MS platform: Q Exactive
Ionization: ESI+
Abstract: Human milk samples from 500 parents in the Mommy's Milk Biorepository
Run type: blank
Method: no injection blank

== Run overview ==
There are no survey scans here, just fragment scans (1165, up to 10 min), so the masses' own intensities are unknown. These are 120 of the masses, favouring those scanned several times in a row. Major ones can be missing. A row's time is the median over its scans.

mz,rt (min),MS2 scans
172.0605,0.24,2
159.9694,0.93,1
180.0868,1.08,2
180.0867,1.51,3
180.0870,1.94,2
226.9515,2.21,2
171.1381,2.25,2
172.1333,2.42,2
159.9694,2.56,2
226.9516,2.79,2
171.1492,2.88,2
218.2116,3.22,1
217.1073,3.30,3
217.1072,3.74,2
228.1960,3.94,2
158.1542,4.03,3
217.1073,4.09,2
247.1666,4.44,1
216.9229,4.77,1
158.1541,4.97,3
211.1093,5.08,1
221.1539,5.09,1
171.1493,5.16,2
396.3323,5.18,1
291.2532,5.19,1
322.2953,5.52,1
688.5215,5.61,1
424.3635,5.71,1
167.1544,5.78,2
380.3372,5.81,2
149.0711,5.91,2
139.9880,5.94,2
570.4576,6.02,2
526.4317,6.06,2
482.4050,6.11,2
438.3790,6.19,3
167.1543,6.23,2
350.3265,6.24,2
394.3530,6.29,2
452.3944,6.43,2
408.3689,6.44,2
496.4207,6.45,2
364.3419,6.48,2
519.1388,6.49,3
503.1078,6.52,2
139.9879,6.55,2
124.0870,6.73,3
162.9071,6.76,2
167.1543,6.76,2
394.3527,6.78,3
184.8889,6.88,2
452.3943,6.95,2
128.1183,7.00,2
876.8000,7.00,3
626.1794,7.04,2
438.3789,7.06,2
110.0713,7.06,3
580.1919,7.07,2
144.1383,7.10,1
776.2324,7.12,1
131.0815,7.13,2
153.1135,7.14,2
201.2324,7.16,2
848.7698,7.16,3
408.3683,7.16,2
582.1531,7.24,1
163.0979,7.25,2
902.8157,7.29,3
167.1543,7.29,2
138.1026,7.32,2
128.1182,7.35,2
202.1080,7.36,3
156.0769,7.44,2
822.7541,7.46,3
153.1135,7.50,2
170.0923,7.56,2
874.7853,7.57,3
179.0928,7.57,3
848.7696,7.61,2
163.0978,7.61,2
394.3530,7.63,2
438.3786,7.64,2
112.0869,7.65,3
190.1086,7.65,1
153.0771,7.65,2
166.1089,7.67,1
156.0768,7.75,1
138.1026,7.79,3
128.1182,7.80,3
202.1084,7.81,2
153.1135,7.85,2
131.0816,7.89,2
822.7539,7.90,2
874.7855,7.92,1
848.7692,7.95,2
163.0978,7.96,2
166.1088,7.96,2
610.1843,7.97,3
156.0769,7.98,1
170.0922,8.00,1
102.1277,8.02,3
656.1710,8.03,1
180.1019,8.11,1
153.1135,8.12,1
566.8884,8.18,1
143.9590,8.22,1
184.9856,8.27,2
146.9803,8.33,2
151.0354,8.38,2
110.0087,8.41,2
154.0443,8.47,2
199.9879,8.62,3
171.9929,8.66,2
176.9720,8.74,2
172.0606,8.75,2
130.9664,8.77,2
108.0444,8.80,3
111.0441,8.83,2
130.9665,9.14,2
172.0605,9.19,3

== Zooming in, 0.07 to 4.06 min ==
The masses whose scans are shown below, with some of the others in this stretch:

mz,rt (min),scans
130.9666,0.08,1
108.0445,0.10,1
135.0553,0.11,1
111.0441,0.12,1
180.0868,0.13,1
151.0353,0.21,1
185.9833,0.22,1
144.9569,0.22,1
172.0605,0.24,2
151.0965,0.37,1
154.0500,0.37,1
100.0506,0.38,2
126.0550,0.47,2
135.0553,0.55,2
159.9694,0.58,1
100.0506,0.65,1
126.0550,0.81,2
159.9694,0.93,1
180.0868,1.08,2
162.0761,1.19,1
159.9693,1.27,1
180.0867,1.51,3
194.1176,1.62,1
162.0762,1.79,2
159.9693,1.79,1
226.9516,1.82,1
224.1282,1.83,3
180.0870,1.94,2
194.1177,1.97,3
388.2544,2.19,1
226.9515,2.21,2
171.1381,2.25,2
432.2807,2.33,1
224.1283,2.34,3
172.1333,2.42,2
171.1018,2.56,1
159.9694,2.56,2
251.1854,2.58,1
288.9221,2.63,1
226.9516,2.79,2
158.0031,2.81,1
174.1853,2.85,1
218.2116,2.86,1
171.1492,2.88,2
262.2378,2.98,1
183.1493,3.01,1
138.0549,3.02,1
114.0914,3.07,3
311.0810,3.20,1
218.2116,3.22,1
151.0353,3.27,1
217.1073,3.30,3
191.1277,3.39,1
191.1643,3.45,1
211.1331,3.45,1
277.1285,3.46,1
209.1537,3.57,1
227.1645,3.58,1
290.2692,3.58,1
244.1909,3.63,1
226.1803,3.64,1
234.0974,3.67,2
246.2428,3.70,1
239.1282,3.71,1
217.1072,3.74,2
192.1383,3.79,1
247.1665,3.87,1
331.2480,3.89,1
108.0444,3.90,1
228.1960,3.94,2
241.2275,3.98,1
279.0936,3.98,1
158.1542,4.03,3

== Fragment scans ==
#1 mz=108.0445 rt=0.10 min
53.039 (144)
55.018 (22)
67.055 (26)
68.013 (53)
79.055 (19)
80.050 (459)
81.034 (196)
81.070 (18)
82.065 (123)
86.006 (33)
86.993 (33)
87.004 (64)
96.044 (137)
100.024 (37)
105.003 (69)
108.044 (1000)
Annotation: Composition C6H6NO+; not identified further. (p = 0.99).
Peak formulas, by exact mass:
- 53.039 C4H5+
- 55.018 C3H3O+
- 68.013 C3H2NO+
- 80.050 C5H6N+
- 81.034 C5H5O+
- 108.044 C6H6NO+ (precursor)
Ranked candidates:
- 3-amino-4-hydroxycyclohexa-2,5-dien-1-one, NC1=CC(=O)C=CC1O as [M+H-H2O]+: 0.09
- Pyridine-3-carbaldehyde, O=Cc1cccnc1 as [M+H]+: 0.05
- other: 0.86

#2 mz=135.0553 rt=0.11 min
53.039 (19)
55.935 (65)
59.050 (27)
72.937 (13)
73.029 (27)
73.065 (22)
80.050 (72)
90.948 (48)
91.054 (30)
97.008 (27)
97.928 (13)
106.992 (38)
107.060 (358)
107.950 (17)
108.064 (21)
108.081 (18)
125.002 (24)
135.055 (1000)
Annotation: Composition C7H7N2O+; not identified further. (p = 1.00).
Peak formulas, by exact mass:
- 53.039 C4H5+
- 80.050 C5H6N+
- 107.060 C6H7N2+
- 135.055 C7H7N2O+ (precursor)

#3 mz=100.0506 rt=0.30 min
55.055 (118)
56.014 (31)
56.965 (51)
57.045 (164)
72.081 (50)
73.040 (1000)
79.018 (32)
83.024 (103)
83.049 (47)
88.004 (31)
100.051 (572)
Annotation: C3H6N3O+; most likely C3H5N3O as [M+H]+. No structure assigned. (p = 0.98).
Peak formulas, by exact mass:
- 57.045 C2H5N2+
- 73.040 C2H5N2O+
- 83.024 C3H3N2O+
- 100.051 C3H6N3O+ (precursor)
Ranked candidates for C3H5N3O [M+H]+:
- cyanomethylurea, N#CCNC(N)=O: 0.13
- 5-amino-1H-imidazol-4-ol, Nc1[nH]cnc1O: 0.07
- N=C1OC(=N)C1N (in silico): 0.06
- 4-amino-1,3-dihydroimidazol-2-one, Nc1c[nH]c(=O)[nH]1: 0.05
- 2,5-dihydro-1H-1,3,5-triazin-6-one, O=C1NC=NCN1: 0.05
- other: 0.64

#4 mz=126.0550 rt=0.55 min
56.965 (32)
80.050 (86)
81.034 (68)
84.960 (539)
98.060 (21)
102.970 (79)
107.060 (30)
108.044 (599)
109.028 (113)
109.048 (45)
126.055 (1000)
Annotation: C6H8NO2+; most likely C6H7NO2 as [M+H]+. No structure assigned. (p = 0.96).
Peak formulas, by exact mass:
- 80.050 C5H6N+
- 81.034 C5H5O+
- 108.044 C6H6NO+
- 109.028 C6H5O2+
- 126.055 C6H8NO2+ (precursor)
Ranked candidates for C6H7NO2 [M+H]+:
- 4-aminobenzene-1,3-diol, Nc1ccc(O)cc1O: 0.11
- 4-Aminocatechol, Nc1ccc(O)c(O)c1: 0.11
- 3-aminobenzene-1,2-diol, Nc1cccc(O)c1O: 0.07
- 2-aminobenzene-1,3-diol, Nc1c(O)cccc1O: 0.05
- aminohydroquinone, Nc1cc(O)ccc1O: 0.04
- other: 0.62

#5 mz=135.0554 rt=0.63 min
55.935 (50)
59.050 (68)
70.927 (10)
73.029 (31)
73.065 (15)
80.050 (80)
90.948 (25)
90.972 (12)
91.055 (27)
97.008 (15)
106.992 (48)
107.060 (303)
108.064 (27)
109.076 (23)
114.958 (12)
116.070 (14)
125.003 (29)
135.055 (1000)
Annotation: Composition C7H7N2O+; not identified further. (p = 1.00).
Peak formulas, by exact mass:
- 80.050 C5H6N+
- 107.060 C6H7N2+
- 135.055 C7H7N2O+ (precursor)

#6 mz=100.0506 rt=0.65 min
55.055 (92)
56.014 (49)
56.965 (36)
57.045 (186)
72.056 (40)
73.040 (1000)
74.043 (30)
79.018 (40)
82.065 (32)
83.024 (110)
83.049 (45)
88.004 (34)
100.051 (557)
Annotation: C3H6N3O+; most likely C3H5N3O as [M+H]+. No structure assigned. (p = 0.98).
Peak formulas, by exact mass:
- 56.014 C2H2NO+
- 57.045 C2H5N2+
- 73.040 C2H5N2O+
- 83.024 C3H3N2O+
- 100.051 C3H6N3O+ (precursor)
Ranked candidates for C3H5N3O [M+H]+:
- cyanomethylurea, N#CCNC(N)=O: 0.13
- 5-amino-1H-imidazol-4-ol, Nc1[nH]cnc1O: 0.07
- N=C1OC(=N)C1N (in silico): 0.06
- 4-amino-1,3-dihydroimidazol-2-one, Nc1c[nH]c(=O)[nH]1: 0.05
- 2,5-dihydro-1H-1,3,5-triazin-6-one, O=C1NC=NCN1: 0.05
- other: 0.64

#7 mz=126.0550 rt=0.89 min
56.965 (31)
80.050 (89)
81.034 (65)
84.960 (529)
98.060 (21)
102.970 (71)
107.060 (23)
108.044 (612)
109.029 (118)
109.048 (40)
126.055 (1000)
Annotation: C6H8NO2+; most likely C6H7NO2 as [M+H]+. No structure assigned. (p = 0.96).
Peak formulas, by exact mass:
- 80.050 C5H6N+
- 81.034 C5H5O+
- 108.044 C6H6NO+
- 109.029 C6H5O2+
- 126.055 C6H8NO2+ (precursor)
Ranked candidates for C6H7NO2 [M+H]+:
- 4-aminobenzene-1,3-diol, Nc1ccc(O)cc1O: 0.11
- 4-Aminocatechol, Nc1ccc(O)c(O)c1: 0.11
- 3-aminobenzene-1,2-diol, Nc1cccc(O)c1O: 0.07
- 2-aminobenzene-1,3-diol, Nc1c(O)cccc1O: 0.05
- aminohydroquinone, Nc1cc(O)ccc1O: 0.04
- other: 0.62

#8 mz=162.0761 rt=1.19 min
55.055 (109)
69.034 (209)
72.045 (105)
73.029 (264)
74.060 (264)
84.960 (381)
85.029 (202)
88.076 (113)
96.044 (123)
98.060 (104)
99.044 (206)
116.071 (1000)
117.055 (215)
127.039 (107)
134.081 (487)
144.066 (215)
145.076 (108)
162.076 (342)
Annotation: Composition C6H12NO4+; not identified further. (p = 1.00).
Peak formulas, by exact mass:
- 55.055 C4H7+
- 69.034 C4H5O+
- 72.045 C3H6NO+
- 73.029 C3H5O2+
- 74.060 C3H8NO+
- 85.029 C4H5O2+
- 88.076 C4H10NO+
- 96.044 C5H6NO+
- 98.060 C5H8NO+
- 99.044 C5H7O2+
- 116.071 C5H10NO2+
- 117.055 C5H9O3+
- 127.039 C6H7O3+
- 134.081 C5H12NO3+
- 144.066 C6H10NO3+
- 162.076 C6H12NO4+ (precursor)

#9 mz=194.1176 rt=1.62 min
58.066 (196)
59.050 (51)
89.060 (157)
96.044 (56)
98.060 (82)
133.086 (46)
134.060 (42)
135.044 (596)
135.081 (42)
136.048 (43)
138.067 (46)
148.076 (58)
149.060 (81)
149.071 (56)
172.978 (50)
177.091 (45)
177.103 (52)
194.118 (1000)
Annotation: Composition C11H16NO2+; not identified further. (p = 0.99).
Peak formulas, by exact mass:
- 58.066 C3H8N+
- 59.050 C3H7O+
- 96.044 C5H6NO+
- 98.060 C5H8NO+
- 134.060 C8H8NO+
- 135.044 C8H7O2+
- 135.081 C9H11O+
- 148.076 C9H10NO+
- 149.060 C9H9O2+
- 177.091 C11H13O2+
- 194.118 C11H16NO2+ (precursor)
Ranked candidates:
- (3-carboxyphenyl)methyl-trimethylazanium, C[N+](C)(C)Cc1cccc(C(=O)O)c1 as [M]+: 0.21
- (4-carboxyphenyl)methyl-trimethylazanium, C[N+](C)(C)Cc1ccc(C(=O)O)cc1 as [M]+: 0.15
- 1,3-Benzodioxolylbutanamine, CCC(N)Cc1ccc2c(c1)OCO2 as [M+H]+: 0.08
- C[N+](C)(C)Cc1ccc2c(c1)OCO2 as [M]+ (in silico): 0.03
- other: 0.53

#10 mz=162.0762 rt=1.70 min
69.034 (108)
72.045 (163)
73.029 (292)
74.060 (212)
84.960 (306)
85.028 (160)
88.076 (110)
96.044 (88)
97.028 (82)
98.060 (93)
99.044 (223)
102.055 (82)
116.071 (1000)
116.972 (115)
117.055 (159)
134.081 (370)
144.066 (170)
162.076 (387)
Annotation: Composition C6H12NO4+; not identified further. (p = 1.00).
Peak formulas, by exact mass:
- 69.034 C4H5O+
- 72.045 C3H6NO+
- 73.029 C3H5O2+
- 74.060 C3H8NO+
- 85.028 C4H5O2+
- 88.076 C4H10NO+
- 96.044 C5H6NO+
- 97.028 C5H5O2+
- 98.060 C5H8NO+
- 99.044 C5H7O2+
- 102.055 C4H8NO2+
- 116.071 C5H10NO2+
- 117.055 C5H9O3+
- 134.081 C5H12NO3+
- 144.066 C6H10NO3+
- 162.076 C6H12NO4+ (precursor)

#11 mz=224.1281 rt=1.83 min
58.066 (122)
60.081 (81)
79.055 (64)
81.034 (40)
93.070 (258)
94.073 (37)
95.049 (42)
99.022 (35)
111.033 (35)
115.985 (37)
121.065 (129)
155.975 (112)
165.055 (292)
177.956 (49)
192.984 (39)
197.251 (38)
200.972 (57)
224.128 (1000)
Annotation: Composition C12H18NO3+; not identified further. (p = 1.00).
Peak formulas, by exact mass:
- 58.066 C3H8N+
- 60.081 C3H10N+
- 79.055 C6H7+
- 81.034 C5H5O+
- 93.070 C7H9+
- 95.049 C6H7O+
- 121.065 C8H9O+
- 165.055 C9H9O3+
- 224.128 C12H18NO3+ (precursor)

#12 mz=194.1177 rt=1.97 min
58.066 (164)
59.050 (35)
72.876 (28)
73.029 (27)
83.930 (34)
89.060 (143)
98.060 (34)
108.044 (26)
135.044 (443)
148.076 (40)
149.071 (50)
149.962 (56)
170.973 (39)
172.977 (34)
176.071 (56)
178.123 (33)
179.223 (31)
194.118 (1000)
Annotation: Composition C11H16NO2+; not identified further. (p = 0.99).
Peak formulas, by exact mass:
- 58.066 C3H8N+
- 59.050 C3H7O+
- 73.029 C3H5O2+
- 98.060 C5H8NO+
- 108.044 C6H6NO+
- 135.044 C8H7O2+
- 148.076 C9H10NO+
- 194.118 C11H16NO2+ (precursor)
Ranked candidates:
- (3-carboxyphenyl)methyl-trimethylazanium, C[N+](C)(C)Cc1cccc(C(=O)O)c1 as [M]+: 0.21
- (4-carboxyphenyl)methyl-trimethylazanium, C[N+](C)(C)Cc1ccc(C(=O)O)cc1 as [M]+: 0.15
- 1,3-Benzodioxolylbutanamine, CCC(N)Cc1ccc2c(c1)OCO2 as [M+H]+: 0.08
- C[N+](C)(C)Cc1ccc2c(c1)OCO2 as [M]+ (in silico): 0.03
- other: 0.53

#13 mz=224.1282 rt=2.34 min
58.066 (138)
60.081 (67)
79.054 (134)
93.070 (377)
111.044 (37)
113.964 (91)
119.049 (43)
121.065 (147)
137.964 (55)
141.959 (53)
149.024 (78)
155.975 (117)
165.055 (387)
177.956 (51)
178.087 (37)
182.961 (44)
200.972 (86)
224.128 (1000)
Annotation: Composition C12H18NO3+; not identified further. (p = 1.00).
Peak formulas, by exact mass:
- 58.066 C3H8N+
- 60.081 C3H10N+
- 79.054 C6H7+
- 93.070 C7H9+
- 111.044 C6H7O2+
- 119.049 C8H7O+
- 121.065 C8H9O+
- 165.055 C9H9O3+
- 178.087 C10H12NO2+
- 224.128 C12H18NO3+ (precursor)

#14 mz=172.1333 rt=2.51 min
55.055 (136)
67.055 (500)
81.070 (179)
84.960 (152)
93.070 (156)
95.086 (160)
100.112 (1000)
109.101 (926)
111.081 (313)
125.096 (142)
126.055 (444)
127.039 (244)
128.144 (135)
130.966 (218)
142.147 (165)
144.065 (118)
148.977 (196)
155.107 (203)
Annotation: Composition C9H18NO2+; not identified further. (p = 1.00).
Peak formulas, by exact mass:
- 55.055 C4H7+
- 67.055 C5H7+
- 81.070 C6H9+
- 93.070 C7H9+
- 95.086 C7H11+
- 109.101 C8H13+
- 111.081 C7H11O+
- 125.096 C8H13O+
- 155.107 C9H15O2+

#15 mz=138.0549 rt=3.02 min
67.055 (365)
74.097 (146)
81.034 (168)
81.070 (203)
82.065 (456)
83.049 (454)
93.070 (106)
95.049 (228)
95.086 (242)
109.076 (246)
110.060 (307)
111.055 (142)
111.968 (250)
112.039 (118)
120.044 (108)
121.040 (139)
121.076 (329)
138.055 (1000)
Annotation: Composition C7H8NO2+; not identified further. (p = 0.99).
Peak formulas, by exact mass:
- 67.055 C5H7+
- 81.034 C5H5O+
- 82.065 C5H8N+
- 83.049 C5H7O+
- 95.049 C6H7O+
- 110.060 C6H8NO+
- 112.039 C5H6NO2+
- 120.044 C7H6NO+
- 138.055 C7H8NO2+ (precursor)

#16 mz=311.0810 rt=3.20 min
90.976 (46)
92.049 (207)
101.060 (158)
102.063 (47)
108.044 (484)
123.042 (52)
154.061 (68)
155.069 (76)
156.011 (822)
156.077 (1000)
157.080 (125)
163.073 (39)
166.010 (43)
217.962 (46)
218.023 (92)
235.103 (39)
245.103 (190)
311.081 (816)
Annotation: [M+H]+, C12H14N4O4S, COc1cc(NS(=O)(=O)c2ccc(N)cc2)nc(OC)n1, Sulfadimethoxine [level 2] Alternative with the same formula: Sulfadoxine (COc1ncnc(NS(=O)(=O)c2ccc(N)cc2)c1OC).
Peak formulas, by exact mass:
- 92.049 C6H6N+
- 108.044 C6H6NO+
- 154.061 C6H8N3O2+
- 156.011 C6H6NO2S+
- 156.077 C6H10N3O2+
- 218.023 C6H8N3O4S+
- 245.103 C12H13N4O2+
- 311.081 C12H15N4O4S+ (precursor)

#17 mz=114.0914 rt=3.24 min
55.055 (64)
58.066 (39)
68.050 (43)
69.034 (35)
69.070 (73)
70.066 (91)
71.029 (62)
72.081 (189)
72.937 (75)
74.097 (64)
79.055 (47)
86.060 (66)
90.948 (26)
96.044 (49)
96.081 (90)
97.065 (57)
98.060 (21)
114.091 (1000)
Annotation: Composition C6H12NO+; not identified further. (p = 1.00).
Peak formulas, by exact mass:
- 55.055 C4H7+
- 58.066 C3H8N+
- 68.050 C4H6N+
- 69.034 C4H5O+
- 69.070 C5H9+
- 70.066 C4H8N+
- 72.081 C4H10N+
- 79.055 C6H7+
- 86.060 C4H8NO+
- 96.081 C6H10N+
- 97.065 C6H9O+
- 98.060 C5H8NO+
- 114.091 C6H12NO+ (precursor)

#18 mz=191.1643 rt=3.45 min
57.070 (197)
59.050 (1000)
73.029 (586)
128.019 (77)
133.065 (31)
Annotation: C10H23O3+; most likely C10H22O3 as [M+H]+. No structure assigned. (p = 0.97).
Peak formulas, by exact mass:
- 57.070 C4H9+
- 59.050 C3H7O+
- 73.029 C3H5O2+
Ranked candidates for C10H22O3 [M+H]+:
- 1-(1-butoxypropan-2-yloxy)propan-2-ol, CCCCOCC(C)OCC(C)O: 0.22
- 2-(2-butoxypropoxy)propan-1-ol, CCCCOC(C)COC(C)CO: 0.06
- 3-(3-butoxypropoxy)propan-1-ol, CCCCOCCCOCCCO (in silico): 0.04
- other: 0.68

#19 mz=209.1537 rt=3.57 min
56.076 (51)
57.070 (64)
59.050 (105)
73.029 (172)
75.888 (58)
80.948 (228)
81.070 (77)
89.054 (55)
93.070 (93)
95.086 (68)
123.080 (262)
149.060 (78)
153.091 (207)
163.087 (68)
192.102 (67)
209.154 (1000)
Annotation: Composition C13H21O2+; not identified further. (p = 0.93).
Peak formulas, by exact mass:
- 57.070 C4H9+
- 59.050 C3H7O+
- 73.029 C3H5O2+
- 81.070 C6H9+
- 93.070 C7H9+
- 95.086 C7H11+
- 123.080 C8H11O+
- 153.091 C9H13O2+
- 209.154 C13H21O2+ (precursor)

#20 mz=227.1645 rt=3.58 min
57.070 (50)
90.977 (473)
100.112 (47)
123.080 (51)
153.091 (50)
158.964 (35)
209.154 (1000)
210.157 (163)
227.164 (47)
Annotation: C13H23O3+; most likely C13H22O3 as [M+H]+. No structure assigned. (p = 0.96).
Peak formulas, by exact mass:
- 57.070 C4H9+
- 123.080 C8H11O+
- 153.091 C9H13O2+
- 209.154 C13H21O2+
- 227.164 C13H23O3+ (precursor)

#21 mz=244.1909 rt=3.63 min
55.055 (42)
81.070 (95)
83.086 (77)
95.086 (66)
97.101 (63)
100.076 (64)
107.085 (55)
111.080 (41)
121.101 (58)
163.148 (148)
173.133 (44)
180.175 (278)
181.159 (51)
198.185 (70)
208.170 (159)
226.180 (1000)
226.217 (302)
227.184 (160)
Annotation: C13H26NO3+; most likely C13H25NO3 as [M+H]+. No structure assigned. (p = 0.96).
Peak formulas, by exact mass:
- 55.055 C4H7+
- 81.070 C6H9+
- 83.086 C6H11+
- 95.086 C7H11+
- 97.101 C7H13+
- 100.076 C5H10NO+
- 107.085 C8H11+
- 111.080 C7H11O+
- 121.101 C9H13+
- 163.148 C12H19+
- 173.133 C13H17+
- 180.175 C12H22N+
- 181.159 C12H21O+
- 198.185 C12H24NO+
- 208.170 C13H22NO+
- 226.180 C13H24NO2+
Ranked candidates for C13H25NO3 [M+H]+:
- 13-amino-13-oxotridecanoic acid, NC(=O)CCCCCCCCCCCC(=O)O (in silico): 0.21
- other: 0.79

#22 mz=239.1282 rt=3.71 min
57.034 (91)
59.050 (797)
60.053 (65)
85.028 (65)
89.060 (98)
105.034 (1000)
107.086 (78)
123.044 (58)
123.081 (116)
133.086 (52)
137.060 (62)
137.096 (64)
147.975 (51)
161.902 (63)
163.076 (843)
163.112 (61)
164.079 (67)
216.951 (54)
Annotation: C13H19O4+; most likely C13H18O4 as [M+H]+. No structure assigned. (p = 0.95).
Peak formulas, by exact mass:
- 57.034 C3H5O+
- 59.050 C3H7O+
- 85.028 C4H5O2+
- 89.060 C4H9O2+
- 105.034 C7H5O+
- 107.086 C8H11+
- 123.044 C7H7O2+
- 123.081 C8H11O+
- 133.086 C6H13O3+
- 137.060 C8H9O2+
- 137.096 C9H13O+
- 163.076 C10H11O2+
- 163.112 C11H15O+
Ranked candidates for C13H18O4 [M+H]+:
- 2-[2-(2-methoxyethoxy)ethoxy]-1-phenylethanone, COCCOCCOCC(=O)c1ccccc1: 0.14
- 1-(2-hydroxypropoxy)propan-2-yl benzoate, CC(O)COCC(C)OC(=O)c1ccccc1: 0.09
- other: 0.77

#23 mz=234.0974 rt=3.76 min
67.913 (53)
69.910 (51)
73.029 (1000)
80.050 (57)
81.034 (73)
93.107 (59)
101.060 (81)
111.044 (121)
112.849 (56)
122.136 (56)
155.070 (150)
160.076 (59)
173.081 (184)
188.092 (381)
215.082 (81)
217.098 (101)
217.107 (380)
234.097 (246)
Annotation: Composition C9H16NO6+; not identified further. (p = 0.97).
Peak formulas, by exact mass:
- 73.029 C3H5O2+
- 80.050 C5H6N+
- 81.034 C5H5O+
- 101.060 C5H9O2+
- 111.044 C6H7O2+
- 155.070 C8H11O3+
- 173.081 C8H13O4+
- 188.092 C8H14NO4+
- 234.097 C9H16NO6+ (precursor)
Ranked candidates for C9H15NO6 [M+H]+:
- 2-[bis(2-formyloxyethyl)amino]ethyl formate, O=COCCN(CCOC=O)CCOC=O: 0.17
- 2-[(1-carboxy-2-methylpropyl)amino]butanedioic acid, CC(C)C(NC(CC(=O)O)C(=O)O)C(=O)O: 0.04
- 2-[[(1S)-1-carboxyethyl]amino]hexanedioic acid, CC(NC(CCCC(=O)O)C(=O)O)C(=O)O: 0.03
- other: 0.76

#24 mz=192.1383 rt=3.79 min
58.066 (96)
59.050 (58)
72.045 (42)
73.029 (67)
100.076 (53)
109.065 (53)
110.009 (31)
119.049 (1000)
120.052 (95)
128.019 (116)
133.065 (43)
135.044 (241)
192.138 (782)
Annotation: Composition C12H18NO+; not identified further. (p = 1.00).
Peak formulas, by exact mass:
- 58.066 C3H8N+
- 59.050 C3H7O+
- 72.045 C3H6NO+
- 100.076 C5H10NO+
- 109.065 C7H9O+
- 119.049 C8H7O+
- 133.065 C9H9O+
- 192.138 C12H18NO+ (precursor)

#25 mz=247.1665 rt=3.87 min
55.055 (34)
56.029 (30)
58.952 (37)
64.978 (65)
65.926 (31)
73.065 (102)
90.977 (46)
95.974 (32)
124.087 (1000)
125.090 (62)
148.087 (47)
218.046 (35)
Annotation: Composition C12H19N6+; not identified further. (p = 0.92).
Peak formulas, by exact mass:
- 124.087 C6H10N3+
- 148.087 C8H10N3+

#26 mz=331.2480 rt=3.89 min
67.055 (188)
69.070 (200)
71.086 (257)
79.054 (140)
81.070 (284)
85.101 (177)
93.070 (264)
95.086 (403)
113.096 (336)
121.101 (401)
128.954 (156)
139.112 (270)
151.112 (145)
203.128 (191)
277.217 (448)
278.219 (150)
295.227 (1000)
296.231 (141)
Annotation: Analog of FA 18:1;O2; mass difference +15.9949, +O. Likely C18H34O5, observed as [M+H]+. The scaffold is a hypothesis.
Peak formulas, by exact mass:
- 67.055 C5H7+
- 69.070 C5H9+
- 71.086 C5H11+
- 79.054 C6H7+
- 81.070 C6H9+
- 85.101 C6H13+
- 93.070 C7H9+
- 95.086 C7H11+
- 113.096 C7H13O+
- 121.101 C9H13+
- 139.112 C9H15O+
- 151.112 C10H15O+
- 203.128 C10H19O4+
- 277.217 C18H29O2+
- 295.227 C18H31O3+

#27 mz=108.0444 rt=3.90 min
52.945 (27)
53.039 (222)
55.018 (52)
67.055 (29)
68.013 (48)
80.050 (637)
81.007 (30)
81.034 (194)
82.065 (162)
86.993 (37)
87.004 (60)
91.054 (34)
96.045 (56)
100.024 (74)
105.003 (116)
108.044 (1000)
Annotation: Composition C6H6NO+; not identified further. (p = 0.99).
Peak formulas, by exact mass:
- 53.039 C4H5+
- 55.018 C3H3O+
- 68.013 C3H2NO+
- 80.050 C5H6N+
- 81.034 C5H5O+
- 108.044 C6H6NO+ (precursor)
Ranked candidates:
- 3-amino-4-hydroxycyclohexa-2,5-dien-1-one, NC1=CC(=O)C=CC1O as [M+H-H2O]+: 0.18
- Pyridine-3-carbaldehyde, O=Cc1cccnc1 as [M+H]+: 0.05
- other: 0.77

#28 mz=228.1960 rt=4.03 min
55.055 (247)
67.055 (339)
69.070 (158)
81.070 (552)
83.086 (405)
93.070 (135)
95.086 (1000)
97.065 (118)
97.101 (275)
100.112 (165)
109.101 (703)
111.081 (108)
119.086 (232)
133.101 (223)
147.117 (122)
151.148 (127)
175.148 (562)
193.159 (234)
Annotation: Composition C13H26NO2+; not identified further. (p = 1.00).
Peak formulas, by exact mass:
- 55.055 C4H7+
- 67.055 C5H7+
- 69.070 C5H9+
- 81.070 C6H9+
- 83.086 C6H11+
- 93.070 C7H9+
- 95.086 C7H11+
- 97.065 C6H9O+
- 97.101 C7H13+
- 100.112 C6H14N+
- 109.101 C8H13+
- 111.081 C7H11O+
- 119.086 C9H11+
- 133.101 C10H13+
- 147.117 C11H15+
- 151.148 C11H19+
- 175.148 C13H19+
- 193.159 C13H21O+

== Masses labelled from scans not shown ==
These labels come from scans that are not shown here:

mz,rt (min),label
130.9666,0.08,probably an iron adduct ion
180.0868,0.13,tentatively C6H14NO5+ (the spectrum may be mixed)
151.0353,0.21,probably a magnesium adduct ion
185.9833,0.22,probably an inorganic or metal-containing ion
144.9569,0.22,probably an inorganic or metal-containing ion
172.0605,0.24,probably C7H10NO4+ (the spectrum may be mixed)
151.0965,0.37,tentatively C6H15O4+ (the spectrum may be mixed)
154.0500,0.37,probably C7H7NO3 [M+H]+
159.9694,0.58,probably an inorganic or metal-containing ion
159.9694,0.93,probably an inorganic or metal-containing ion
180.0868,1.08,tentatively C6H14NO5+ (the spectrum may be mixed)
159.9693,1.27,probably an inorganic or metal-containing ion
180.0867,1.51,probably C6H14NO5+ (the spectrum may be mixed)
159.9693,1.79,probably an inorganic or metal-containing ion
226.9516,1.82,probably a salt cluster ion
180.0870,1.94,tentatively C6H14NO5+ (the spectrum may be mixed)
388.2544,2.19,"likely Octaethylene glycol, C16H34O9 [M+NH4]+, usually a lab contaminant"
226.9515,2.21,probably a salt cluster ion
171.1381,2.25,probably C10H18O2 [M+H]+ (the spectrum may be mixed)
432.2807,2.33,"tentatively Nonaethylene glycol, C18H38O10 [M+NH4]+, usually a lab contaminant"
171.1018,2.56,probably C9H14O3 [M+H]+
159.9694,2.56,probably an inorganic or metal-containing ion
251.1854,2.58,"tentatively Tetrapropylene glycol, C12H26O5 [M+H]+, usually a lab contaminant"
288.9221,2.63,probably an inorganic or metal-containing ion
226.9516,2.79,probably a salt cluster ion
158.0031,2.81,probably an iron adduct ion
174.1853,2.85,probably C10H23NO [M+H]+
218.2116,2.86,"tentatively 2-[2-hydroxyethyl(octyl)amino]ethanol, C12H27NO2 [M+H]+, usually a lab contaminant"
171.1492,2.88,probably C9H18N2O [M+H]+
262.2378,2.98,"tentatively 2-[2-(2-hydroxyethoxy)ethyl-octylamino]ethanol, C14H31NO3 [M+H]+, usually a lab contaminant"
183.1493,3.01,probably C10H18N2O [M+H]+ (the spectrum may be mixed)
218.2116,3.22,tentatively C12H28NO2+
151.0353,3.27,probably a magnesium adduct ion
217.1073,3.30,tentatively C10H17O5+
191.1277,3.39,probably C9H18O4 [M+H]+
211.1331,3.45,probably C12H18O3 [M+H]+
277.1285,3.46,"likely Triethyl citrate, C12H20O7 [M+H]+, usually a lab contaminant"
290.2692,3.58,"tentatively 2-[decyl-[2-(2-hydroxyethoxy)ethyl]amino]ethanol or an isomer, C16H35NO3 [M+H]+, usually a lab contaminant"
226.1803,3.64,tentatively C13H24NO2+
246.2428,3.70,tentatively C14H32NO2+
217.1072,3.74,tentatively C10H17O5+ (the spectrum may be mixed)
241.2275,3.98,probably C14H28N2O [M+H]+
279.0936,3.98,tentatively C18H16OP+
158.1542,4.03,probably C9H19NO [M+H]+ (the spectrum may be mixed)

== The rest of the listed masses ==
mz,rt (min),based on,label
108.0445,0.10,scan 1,C6H6NO+
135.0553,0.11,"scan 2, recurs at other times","C7H7N2O+ (perhaps background, or a peak's tail)"
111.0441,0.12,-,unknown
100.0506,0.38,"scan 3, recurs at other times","probably C3H5N3O [M+H]+ (perhaps background, or a peak's tail)"
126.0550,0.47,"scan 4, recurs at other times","probably C6H7NO2 [M+H]+ (perhaps background, or a peak's tail)"
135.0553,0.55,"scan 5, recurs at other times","C7H7N2O+ (perhaps background, or a peak's tail)"
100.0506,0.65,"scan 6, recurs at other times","probably C3H5N3O [M+H]+ (perhaps background, or a peak's tail)"
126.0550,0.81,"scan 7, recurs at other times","probably C6H7NO2 [M+H]+ (perhaps background, or a peak's tail)"
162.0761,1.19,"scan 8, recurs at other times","C6H12NO4+ (perhaps background, or a peak's tail)"
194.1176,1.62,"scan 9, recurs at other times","C11H16NO2+ (perhaps background, or a peak's tail)"
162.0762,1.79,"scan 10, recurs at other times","C6H12NO4+ (perhaps background, or a peak's tail)"
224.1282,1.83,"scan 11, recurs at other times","C12H18NO3+ (perhaps background, or a peak's tail)"
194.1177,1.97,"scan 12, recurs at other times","C11H16NO2+ (perhaps background, or a peak's tail)"
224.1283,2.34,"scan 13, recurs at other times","C12H18NO3+ (perhaps background, or a peak's tail)"
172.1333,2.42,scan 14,C9H18NO2+
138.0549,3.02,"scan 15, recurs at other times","C7H8NO2+ (perhaps background, or a peak's tail)"
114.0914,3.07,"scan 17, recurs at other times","C6H12NO+ (perhaps background, or a peak's tail)"
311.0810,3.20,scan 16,"putatively Sulfadimethoxine or an isomer, C12H14N4O4S [M+H]+, often an added standard"
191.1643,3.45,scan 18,probably C10H22O3 [M+H]+
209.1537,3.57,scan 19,C13H21O2+
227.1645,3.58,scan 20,probably C13H22O3 [M+H]+
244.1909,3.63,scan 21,probably C13H25NO3 [M+H]+
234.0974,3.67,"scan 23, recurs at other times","C9H16NO6+ (perhaps background, or a peak's tail)"
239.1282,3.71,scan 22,probably C13H18O4 [M+H]+
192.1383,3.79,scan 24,C12H18NO+
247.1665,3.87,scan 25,C12H19N6+
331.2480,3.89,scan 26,probably C18H34O5 [M+H]+
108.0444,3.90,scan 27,C6H6NO+
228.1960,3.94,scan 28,C13H26NO2+